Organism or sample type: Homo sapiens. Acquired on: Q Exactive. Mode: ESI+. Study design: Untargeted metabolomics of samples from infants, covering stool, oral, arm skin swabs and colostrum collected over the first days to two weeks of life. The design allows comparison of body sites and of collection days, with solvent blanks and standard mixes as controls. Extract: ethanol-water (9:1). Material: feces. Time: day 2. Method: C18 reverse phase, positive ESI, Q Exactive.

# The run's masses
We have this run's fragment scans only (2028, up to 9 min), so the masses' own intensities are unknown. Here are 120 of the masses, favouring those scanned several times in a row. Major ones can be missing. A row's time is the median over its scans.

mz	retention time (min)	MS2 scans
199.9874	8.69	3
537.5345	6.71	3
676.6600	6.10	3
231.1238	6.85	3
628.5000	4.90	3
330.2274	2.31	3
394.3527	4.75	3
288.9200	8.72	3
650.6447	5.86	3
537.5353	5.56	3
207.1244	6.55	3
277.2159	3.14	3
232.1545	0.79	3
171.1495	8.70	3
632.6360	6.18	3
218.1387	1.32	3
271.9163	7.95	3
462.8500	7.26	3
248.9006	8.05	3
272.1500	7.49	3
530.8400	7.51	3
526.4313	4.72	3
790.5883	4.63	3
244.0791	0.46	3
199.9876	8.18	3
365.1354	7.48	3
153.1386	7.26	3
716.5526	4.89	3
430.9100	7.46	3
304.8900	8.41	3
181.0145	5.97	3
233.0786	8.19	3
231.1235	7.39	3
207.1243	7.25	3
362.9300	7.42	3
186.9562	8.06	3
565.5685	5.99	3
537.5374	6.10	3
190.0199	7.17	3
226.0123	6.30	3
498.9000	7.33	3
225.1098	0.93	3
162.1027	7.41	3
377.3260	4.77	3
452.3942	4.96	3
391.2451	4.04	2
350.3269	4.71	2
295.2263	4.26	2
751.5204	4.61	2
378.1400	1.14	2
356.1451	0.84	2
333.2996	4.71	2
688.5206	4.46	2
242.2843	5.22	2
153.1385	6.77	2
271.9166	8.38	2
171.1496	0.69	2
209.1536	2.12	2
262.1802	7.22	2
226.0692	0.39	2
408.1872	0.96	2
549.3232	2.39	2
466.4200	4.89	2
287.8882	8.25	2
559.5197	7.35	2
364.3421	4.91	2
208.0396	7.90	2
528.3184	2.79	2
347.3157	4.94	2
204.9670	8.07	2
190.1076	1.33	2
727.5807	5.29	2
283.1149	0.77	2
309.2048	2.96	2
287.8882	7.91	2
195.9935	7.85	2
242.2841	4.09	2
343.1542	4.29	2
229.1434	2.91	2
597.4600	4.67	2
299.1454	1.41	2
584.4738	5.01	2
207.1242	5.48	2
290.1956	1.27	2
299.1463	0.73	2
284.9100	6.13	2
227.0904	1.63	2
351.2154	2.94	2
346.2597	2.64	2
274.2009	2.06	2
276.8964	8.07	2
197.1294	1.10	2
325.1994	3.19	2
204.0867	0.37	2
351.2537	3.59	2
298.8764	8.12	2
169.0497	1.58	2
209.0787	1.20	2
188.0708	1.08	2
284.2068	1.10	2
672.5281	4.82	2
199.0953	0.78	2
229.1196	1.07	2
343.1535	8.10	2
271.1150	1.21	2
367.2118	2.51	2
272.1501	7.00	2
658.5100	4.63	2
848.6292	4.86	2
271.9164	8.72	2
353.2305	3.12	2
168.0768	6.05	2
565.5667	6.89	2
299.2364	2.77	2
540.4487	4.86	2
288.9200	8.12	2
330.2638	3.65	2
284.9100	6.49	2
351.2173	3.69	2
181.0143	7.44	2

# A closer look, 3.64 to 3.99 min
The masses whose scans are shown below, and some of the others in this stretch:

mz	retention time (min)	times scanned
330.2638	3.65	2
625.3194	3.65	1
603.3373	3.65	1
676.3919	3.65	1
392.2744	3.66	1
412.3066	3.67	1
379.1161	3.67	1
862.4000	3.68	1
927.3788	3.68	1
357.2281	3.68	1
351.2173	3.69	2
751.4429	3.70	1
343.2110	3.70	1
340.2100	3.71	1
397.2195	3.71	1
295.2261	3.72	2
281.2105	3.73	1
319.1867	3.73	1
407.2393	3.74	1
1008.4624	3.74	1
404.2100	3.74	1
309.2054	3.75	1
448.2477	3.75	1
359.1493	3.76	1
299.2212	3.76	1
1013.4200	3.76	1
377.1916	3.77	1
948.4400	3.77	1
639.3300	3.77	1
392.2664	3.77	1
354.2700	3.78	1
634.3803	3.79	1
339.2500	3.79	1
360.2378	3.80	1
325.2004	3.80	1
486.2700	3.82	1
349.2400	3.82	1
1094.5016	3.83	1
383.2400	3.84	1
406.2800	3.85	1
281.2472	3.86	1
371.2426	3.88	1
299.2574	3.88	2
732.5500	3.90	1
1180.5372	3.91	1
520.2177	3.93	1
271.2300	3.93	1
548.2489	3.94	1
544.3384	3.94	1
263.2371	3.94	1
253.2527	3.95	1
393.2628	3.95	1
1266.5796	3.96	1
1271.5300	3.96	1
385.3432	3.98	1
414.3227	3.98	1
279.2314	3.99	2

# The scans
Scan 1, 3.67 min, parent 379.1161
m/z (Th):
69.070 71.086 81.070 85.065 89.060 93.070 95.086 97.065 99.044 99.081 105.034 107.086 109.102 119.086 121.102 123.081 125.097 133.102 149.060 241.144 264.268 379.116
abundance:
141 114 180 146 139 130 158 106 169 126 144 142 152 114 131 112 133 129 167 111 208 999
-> Tentative composition C20H20NaO6+.
Peak formulas, by exact mass: 69.070 C5H9+ | 71.086 C5H11+ | 81.070 C6H9+ | 85.065 C5H9O+ | 89.060 C4H9O2+ | 93.070 C7H9+ | 95.086 C7H11+ | 97.065 C6H9O+ | 99.044 C5H7O2+ | 99.081 C6H11O+ | 105.034 C7H5O+ | 107.086 C8H11+ | 109.102 C8H13+ | 119.086 C9H11+ | 121.102 C9H13+ | 123.081 C8H11O+ | 125.097 C8H13O+ | 133.102 C10H13+ | 149.060 C9H9O2+ | 379.116 C20H20NaO6+ precursor

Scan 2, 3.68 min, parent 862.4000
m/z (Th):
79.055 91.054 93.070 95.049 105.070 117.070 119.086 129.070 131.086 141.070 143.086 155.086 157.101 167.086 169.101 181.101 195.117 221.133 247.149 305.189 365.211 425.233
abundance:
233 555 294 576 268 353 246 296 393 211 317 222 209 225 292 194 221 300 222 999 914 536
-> By mass alone: 169.101 C13H13+, 157.101 C12H13+, 155.086 C12H11+, 143.086 C11H11+, 141.070 C11H9+, 131.086 C10H11+, 129.070 C10H9+, 119.086 C9H11+, 117.070 C9H9+, 105.070 C8H9+, 93.070 C7H9+, 91.054 C7H7+, 79.055 C6H7+. No confident formula. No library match.

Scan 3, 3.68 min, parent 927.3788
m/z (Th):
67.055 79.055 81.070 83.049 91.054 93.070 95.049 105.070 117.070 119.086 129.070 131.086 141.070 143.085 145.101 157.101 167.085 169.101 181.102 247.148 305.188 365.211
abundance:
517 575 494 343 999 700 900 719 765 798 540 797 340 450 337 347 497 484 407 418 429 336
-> By mass alone: 169.101 C13H13+, 157.101 C12H13+, 145.101 C11H13+, 143.085 C11H11+, 141.070 C11H9+, 131.086 C10H11+, 129.070 C10H9+, 119.086 C9H11+, 117.070 C9H9+, 105.070 C8H9+, 93.070 C7H9+, 91.054 C7H7+, 81.070 C6H9+, 79.055 C6H7+, 67.055 C5H7+. No confident formula. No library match.

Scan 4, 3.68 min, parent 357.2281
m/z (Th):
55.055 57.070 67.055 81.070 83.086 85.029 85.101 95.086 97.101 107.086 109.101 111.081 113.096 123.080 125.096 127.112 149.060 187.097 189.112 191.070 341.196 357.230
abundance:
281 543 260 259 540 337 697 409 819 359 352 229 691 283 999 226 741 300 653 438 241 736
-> Tentative composition C19H33O6+. This spectrum alone may not be enough to confirm it.
Peak formulas, by exact mass: 55.055 C4H7+ | 57.070 C4H9+ | 67.055 C5H7+ | 81.070 C6H9+ | 83.086 C6H11+ | 85.029 C4H5O2+ | 85.101 C6H13+ | 95.086 C7H11+ | 97.101 C7H13+ | 107.086 C8H11+ | 109.101 C8H13+ | 111.081 C7H11O+ | 113.096 C7H13O+ | 123.080 C8H11O+ | 125.096 C8H13O+ | 127.112 C8H15O+ | 149.060 C9H9O2+ | 187.097 C9H15O4+ | 189.112 C9H17O4+ | 191.070 C11H11O3+ | 341.196 C18H29O6+ loss of CH4 | 357.230 C19H33O6+ precursor

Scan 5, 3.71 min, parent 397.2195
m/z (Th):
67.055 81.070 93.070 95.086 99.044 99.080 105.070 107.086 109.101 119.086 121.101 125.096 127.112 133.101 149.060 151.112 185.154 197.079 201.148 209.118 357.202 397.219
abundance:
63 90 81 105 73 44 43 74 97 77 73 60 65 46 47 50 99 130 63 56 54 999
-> By mass alone: 133.101 C10H13+, 121.101 C9H13+, 119.086 C9H11+, 109.101 C8H13+, 107.086 C8H11+, 105.070 C8H9+, 95.086 C7H11+, 93.070 C7H9+, 81.070 C6H9+, 67.055 C5H7+. Candidate ion formulas, none certain: C19H34NaO7+ 0.08. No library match.

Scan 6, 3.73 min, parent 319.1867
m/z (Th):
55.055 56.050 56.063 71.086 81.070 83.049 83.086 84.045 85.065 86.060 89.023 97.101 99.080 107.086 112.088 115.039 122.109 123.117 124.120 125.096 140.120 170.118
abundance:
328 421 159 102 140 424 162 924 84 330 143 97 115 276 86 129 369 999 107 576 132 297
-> C14H27N2O6+; most likely C14H23NO6 as [M+NH4]+. No structure assigned. Another ion of the same compound would help confirm this.
Peak formulas, by exact mass: 55.055 C4H7+ | 56.050 C3H6N+ | 71.086 C5H11+ | 81.070 C6H9+ | 83.049 C5H7O+ | 83.086 C6H11+ | 84.045 C4H6NO+ | 85.065 C5H9O+ | 86.060 C4H8NO+ | 89.023 C3H5O3+ | 97.101 C7H13+ | 99.080 C6H11O+ | 107.086 C8H11+ | 115.039 C5H7O3+ | 123.117 C9H15+ | 125.096 C8H13O+ | 170.118 C9H16NO2+

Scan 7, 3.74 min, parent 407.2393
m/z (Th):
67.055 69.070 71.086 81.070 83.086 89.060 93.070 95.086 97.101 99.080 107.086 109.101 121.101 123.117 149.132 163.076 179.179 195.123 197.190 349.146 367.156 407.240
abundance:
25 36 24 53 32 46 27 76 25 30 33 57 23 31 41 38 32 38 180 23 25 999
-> Tentative composition C21H36NaO6+.
Peak formulas, by exact mass: 67.055 C5H7+ | 69.070 C5H9+ | 71.086 C5H11+ | 81.070 C6H9+ | 83.086 C6H11+ | 93.070 C7H9+ | 95.086 C7H11+ | 97.101 C7H13+ | 99.080 C6H11O+ | 107.086 C8H11+ | 109.101 C8H13+ | 121.101 C9H13+ | 123.117 C9H15+ | 149.132 C11H17+ | 163.076 C10H11O2+ | 179.179 C13H23+ | 195.123 C8H19O5+ | 197.190 C13H25O+ | 407.240 C21H36NaO6+ precursor

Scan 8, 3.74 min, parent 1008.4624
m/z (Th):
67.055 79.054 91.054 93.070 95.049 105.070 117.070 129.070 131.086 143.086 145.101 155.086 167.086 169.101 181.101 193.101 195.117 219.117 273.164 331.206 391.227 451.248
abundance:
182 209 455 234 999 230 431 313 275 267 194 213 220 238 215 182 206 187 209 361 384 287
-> By mass alone: 169.101 C13H13+, 155.086 C12H11+, 145.101 C11H13+, 143.086 C11H11+, 131.086 C10H11+, 129.070 C10H9+, 117.070 C9H9+, 105.070 C8H9+, 93.070 C7H9+, 91.054 C7H7+, 79.054 C6H7+, 67.055 C5H7+. No confident formula. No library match.

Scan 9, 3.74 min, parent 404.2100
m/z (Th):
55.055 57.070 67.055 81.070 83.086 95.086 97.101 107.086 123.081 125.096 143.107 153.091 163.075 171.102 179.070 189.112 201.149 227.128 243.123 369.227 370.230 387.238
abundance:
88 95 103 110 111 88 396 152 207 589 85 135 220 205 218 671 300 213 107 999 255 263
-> By mass alone: 107.086 C8H11+, 97.101 C7H13+, 95.086 C7H11+, 83.086 C6H11+, 81.070 C6H9+, 67.055 C5H7+, 57.070 C4H9+, 55.055 C4H7+. No confident formula. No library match.

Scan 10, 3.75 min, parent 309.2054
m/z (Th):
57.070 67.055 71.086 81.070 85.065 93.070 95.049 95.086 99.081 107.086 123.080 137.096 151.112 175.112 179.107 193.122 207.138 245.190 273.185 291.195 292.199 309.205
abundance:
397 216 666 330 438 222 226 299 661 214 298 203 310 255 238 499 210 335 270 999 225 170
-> A weak lead: FA 18:4;O2, C18H28O4, [M+H]+.
Peak formulas, by exact mass: 57.070 C4H9+ | 67.055 C5H7+ | 71.086 C5H11+ | 81.070 C6H9+ | 85.065 C5H9O+ | 93.070 C7H9+ | 95.049 C6H7O+ | 95.086 C7H11+ | 99.081 C6H11O+ | 107.086 C8H11+ | 123.080 C8H11O+ | 137.096 C9H13O+ | 151.112 C10H15O+ | 175.112 C12H15O+ | 179.107 C11H15O2+ | 193.122 C12H17O2+ | 207.138 C13H19O2+ | 245.190 C17H25O+ loss of CH2O2 + H2O | 273.185 C18H25O2+ loss of 2 H2O | 291.195 C18H27O3+ loss of H2O | 309.205 C18H29O4+ precursor

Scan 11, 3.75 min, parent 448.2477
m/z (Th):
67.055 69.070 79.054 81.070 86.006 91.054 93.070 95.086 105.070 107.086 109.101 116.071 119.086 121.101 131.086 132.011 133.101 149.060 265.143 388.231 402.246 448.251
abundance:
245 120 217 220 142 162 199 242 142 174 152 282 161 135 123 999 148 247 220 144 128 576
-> By mass alone: 133.101 C10H13+, 131.086 C10H11+, 121.101 C9H13+, 119.086 C9H11+, 116.071 C5H10NO2+, 109.101 C8H13+, 107.086 C8H11+, 105.070 C8H9+, 95.086 C7H11+, 93.070 C7H9+, 91.054 C7H7+, 81.070 C6H9+, 79.054 C6H7+, 69.070 C5H9+, 67.055 C5H7+. Candidate ion formulas, none certain: C20H38N3O6S+ 0.12. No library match.

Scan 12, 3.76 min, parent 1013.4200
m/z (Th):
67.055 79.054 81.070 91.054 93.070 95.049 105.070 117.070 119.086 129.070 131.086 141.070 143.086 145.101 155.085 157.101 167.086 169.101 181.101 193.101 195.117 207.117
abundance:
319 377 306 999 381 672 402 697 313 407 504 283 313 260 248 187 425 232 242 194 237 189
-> By mass alone: 169.101 C13H13+, 157.101 C12H13+, 155.085 C12H11+, 145.101 C11H13+, 143.086 C11H11+, 141.070 C11H9+, 131.086 C10H11+, 129.070 C10H9+, 119.086 C9H11+, 117.070 C9H9+, 105.070 C8H9+, 93.070 C7H9+, 91.054 C7H7+, 81.070 C6H9+, 79.054 C6H7+, 67.055 C5H7+. No confident formula. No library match.

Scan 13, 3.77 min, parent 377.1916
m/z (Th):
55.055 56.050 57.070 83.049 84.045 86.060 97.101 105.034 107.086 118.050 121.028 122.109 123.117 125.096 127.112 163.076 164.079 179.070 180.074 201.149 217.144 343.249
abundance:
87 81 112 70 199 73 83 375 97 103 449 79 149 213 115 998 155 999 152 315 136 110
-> By mass alone: 123.117 C9H15+, 118.050 C4H8NO3+, 107.086 C8H11+, 97.101 C7H13+, 86.060 C4H8NO+, 84.045 C4H6NO+, 57.070 C4H9+, 56.050 C3H6N+, 55.055 C4H7+. No confident formula. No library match.

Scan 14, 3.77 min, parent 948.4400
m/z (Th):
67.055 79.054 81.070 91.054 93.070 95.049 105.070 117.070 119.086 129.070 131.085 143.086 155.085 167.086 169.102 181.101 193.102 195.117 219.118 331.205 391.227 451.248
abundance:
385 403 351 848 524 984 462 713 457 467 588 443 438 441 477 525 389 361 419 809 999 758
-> By mass alone: 169.102 C13H13+, 155.085 C12H11+, 143.086 C11H11+, 131.085 C10H11+, 129.070 C10H9+, 119.086 C9H11+, 117.070 C9H9+, 105.070 C8H9+, 93.070 C7H9+, 91.054 C7H7+, 81.070 C6H9+, 79.054 C6H7+, 67.055 C5H7+. No confident formula. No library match.

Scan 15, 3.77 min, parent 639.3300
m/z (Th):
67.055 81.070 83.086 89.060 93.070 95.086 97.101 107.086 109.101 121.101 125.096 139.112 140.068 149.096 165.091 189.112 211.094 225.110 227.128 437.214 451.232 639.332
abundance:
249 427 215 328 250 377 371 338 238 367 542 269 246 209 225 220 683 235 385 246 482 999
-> Tentative composition C31H52NaO12+.
Peak formulas, by exact mass: 67.055 C5H7+ | 81.070 C6H9+ | 83.086 C6H11+ | 89.060 C4H9O2+ | 93.070 C7H9+ | 95.086 C7H11+ | 97.101 C7H13+ | 107.086 C8H11+ | 109.101 C8H13+ | 121.101 C9H13+ | 125.096 C8H13O+ | 139.112 C9H15O+ | 149.096 C10H13O+ | 165.091 C10H13O2+ | 189.112 C9H17O4+ | 211.094 C9H16NaO4+ | 225.110 C10H18NaO4+ | 227.128 C12H19O4+ | 639.332 C31H52NaO12+ precursor

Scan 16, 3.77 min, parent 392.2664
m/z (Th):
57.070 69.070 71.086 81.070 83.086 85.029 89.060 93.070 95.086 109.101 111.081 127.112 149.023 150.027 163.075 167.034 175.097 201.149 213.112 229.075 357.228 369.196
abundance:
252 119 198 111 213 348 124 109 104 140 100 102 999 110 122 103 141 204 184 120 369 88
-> Tentative composition C19H38NO7+.
Peak formulas, by exact mass: 57.070 C4H9+ | 69.070 C5H9+ | 71.086 C5H11+ | 81.070 C6H9+ | 83.086 C6H11+ | 85.029 C4H5O2+ | 89.060 C4H9O2+ | 93.070 C7H9+ | 95.086 C7H11+ | 109.101 C8H13+ | 111.081 C7H11O+ | 127.112 C8H15O+ | 149.023 C8H5O3+ | 163.075 C10H11O2+ | 167.034 C8H7O4+ | 175.097 C8H15O4+ | 201.149 C11H21O3+ | 213.112 C11H17O4+ | 357.228 C19H33O6+ loss of H2O + NH3

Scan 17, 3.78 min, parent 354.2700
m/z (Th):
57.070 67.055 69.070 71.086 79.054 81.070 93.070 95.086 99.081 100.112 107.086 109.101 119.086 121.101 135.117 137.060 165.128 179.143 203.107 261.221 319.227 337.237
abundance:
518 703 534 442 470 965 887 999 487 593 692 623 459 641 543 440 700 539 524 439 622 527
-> Tentative composition C21H37O4+. The selected precursor is its M+1 isotope peak.

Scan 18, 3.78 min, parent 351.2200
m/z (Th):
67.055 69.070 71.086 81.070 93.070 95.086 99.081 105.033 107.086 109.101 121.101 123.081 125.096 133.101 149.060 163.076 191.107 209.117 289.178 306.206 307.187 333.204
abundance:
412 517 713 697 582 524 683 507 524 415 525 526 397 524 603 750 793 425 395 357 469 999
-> Tentative composition C20H31O5+.
Peak formulas, by exact mass: 67.055 C5H7+ | 69.070 C5H9+ | 71.086 C5H11+ | 81.070 C6H9+ | 93.070 C7H9+ | 95.086 C7H11+ | 99.081 C6H11O+ | 105.033 C7H5O+ | 107.086 C8H11+ | 109.101 C8H13+ | 121.101 C9H13+ | 123.081 C8H11O+ | 125.096 C8H13O+ | 133.101 C10H13+ | 149.060 C9H9O2+ | 163.076 C10H11O2+ | 191.107 C12H15O2+ | 209.117 C12H17O3+ | 289.178 C18H25O3+ loss of C2H6O2 | 333.204 C20H29O4+ loss of H2O

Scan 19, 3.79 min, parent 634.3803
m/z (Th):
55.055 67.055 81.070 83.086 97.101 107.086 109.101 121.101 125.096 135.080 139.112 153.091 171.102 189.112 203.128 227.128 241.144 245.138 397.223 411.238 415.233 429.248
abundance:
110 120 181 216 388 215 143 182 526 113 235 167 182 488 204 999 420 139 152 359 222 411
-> Tentative composition C31H56NO12+.
Peak formulas, by exact mass: 55.055 C4H7+ | 67.055 C5H7+ | 81.070 C6H9+ | 83.086 C6H11+ | 97.101 C7H13+ | 107.086 C8H11+ | 109.101 C8H13+ | 121.101 C9H13+ | 125.096 C8H13O+ | 135.080 C9H11O+ | 139.112 C9H15O+ | 153.091 C9H13O2+ | 171.102 C9H15O3+ | 189.112 C9H17O4+ | 203.128 C10H19O4+ | 227.128 C12H19O4+ | 241.144 C13H21O4+ | 245.138 C12H21O5+ | 397.223 C21H33O7+ | 411.238 C22H35O7+ | 415.233 C21H35O8+ | 429.248 C22H37O8+

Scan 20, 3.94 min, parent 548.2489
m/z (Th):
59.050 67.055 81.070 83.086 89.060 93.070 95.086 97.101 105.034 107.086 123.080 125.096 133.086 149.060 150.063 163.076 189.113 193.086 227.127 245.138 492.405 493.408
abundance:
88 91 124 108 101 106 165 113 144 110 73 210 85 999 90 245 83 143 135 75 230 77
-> Tentative composition C28H38NO10+.
Peak formulas, by exact mass: 59.050 C3H7O+ | 67.055 C5H7+ | 81.070 C6H9+ | 83.086 C6H11+ | 89.060 C4H9O2+ | 93.070 C7H9+ | 95.086 C7H11+ | 97.101 C7H13+ | 105.034 C7H5O+ | 107.086 C8H11+ | 123.080 C8H11O+ | 125.096 C8H13O+ | 133.086 C6H13O3+ | 149.060 C9H9O2+ | 163.076 C10H11O2+ | 189.113 C9H17O4+ | 193.086 C11H13O3+ | 227.127 C12H19O4+ | 245.138 C12H21O5+

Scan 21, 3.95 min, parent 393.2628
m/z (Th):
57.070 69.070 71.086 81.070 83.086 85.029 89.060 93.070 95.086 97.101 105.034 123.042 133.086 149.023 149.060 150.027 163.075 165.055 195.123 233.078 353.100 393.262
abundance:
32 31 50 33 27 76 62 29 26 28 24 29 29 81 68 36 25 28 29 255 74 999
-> Tentative composition C21H38NaO5+. This scan alone may not settle the call.
Peak formulas, by exact mass: 57.070 C4H9+ | 69.070 C5H9+ | 71.086 C5H11+ | 81.070 C6H9+ | 83.086 C6H11+ | 85.029 C4H5O2+ | 93.070 C7H9+ | 95.086 C7H11+ | 97.101 C7H13+ | 105.034 C7H5O+ | 123.042 C5H8NaO2+ | 149.060 C9H9O2+ | 163.075 C10H11O2+ | 165.055 C9H9O3+ | 195.123 C8H19O5+ | 393.262 C21H38NaO5+ precursor

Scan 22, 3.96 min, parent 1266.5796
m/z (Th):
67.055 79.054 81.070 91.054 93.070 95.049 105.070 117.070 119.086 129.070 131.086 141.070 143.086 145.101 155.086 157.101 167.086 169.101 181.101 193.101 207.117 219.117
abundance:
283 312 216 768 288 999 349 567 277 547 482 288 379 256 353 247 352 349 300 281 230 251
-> By mass alone: 169.101 C13H13+, 157.101 C12H13+, 155.086 C12H11+, 145.101 C11H13+, 143.086 C11H11+, 141.070 C11H9+, 131.086 C10H11+, 129.070 C10H9+, 119.086 C9H11+, 117.070 C9H9+, 105.070 C8H9+, 93.070 C7H9+, 91.054 C7H7+, 81.070 C6H9+, 79.054 C6H7+, 67.055 C5H7+. No confident formula. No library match.

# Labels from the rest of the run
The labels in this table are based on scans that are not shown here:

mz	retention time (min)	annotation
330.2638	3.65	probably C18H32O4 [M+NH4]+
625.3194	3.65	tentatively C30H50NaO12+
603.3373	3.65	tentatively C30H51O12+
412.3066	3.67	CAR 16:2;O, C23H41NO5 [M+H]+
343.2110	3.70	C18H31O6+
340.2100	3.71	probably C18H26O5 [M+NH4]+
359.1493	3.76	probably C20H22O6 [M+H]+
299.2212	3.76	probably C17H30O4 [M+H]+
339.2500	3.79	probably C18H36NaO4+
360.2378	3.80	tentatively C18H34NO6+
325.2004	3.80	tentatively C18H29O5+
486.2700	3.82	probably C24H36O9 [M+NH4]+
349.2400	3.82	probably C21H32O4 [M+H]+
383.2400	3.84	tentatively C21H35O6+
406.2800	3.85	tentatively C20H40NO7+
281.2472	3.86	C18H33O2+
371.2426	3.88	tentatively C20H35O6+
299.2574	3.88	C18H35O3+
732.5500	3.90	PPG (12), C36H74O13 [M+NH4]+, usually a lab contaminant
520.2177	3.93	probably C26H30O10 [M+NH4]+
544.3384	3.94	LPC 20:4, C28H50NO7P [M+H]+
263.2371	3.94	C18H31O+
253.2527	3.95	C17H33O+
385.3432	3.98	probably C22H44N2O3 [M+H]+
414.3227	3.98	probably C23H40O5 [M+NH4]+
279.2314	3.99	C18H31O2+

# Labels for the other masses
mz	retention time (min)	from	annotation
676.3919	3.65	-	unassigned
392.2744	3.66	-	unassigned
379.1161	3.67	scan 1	tentatively C20H20NaO6+
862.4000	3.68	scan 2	unassigned
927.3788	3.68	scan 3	unassigned
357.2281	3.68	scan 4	tentatively C19H33O6+
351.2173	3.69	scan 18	tentatively C20H31O5+
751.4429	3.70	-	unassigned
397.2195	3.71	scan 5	unassigned
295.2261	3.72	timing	probably [M+H-H2O]+ of the molecule that gives 330.2638 (C18H32O4)
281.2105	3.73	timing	probably [M+H-H2O]+ of the molecule that gives 299.2212 (C17H30O4)
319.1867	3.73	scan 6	probably C14H23NO6 [M+NH4]+
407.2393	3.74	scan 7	tentatively C21H36NaO6+
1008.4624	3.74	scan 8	unassigned
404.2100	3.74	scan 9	unassigned
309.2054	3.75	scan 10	tentatively FA 18:4;O2, C18H28O4 [M+H]+
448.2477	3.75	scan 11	unassigned
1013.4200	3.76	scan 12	unassigned
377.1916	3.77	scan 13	unassigned
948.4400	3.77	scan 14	unassigned
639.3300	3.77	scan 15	tentatively C31H52NaO12+
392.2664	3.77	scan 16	tentatively C19H38NO7+
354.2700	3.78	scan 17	perhaps an isotope peak of C21H37O4+
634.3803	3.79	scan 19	tentatively C31H56NO12+
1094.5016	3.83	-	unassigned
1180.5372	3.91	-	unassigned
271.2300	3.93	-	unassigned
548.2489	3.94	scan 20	tentatively C28H38NO10+
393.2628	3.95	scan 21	tentatively C21H38NaO5+
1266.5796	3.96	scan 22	unassigned
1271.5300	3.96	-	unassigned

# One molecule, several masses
- At 3.65 min, 2 masses probably come from one molecule, C18H32O4: 330.2638 [M+NH4]+ and 295.2261 [M+H-H2O]+.
- At 3.76 min, 2 masses probably come from one molecule, C17H30O4: 299.2212 [M+H]+ and 281.2105 [M+H-H2O]+.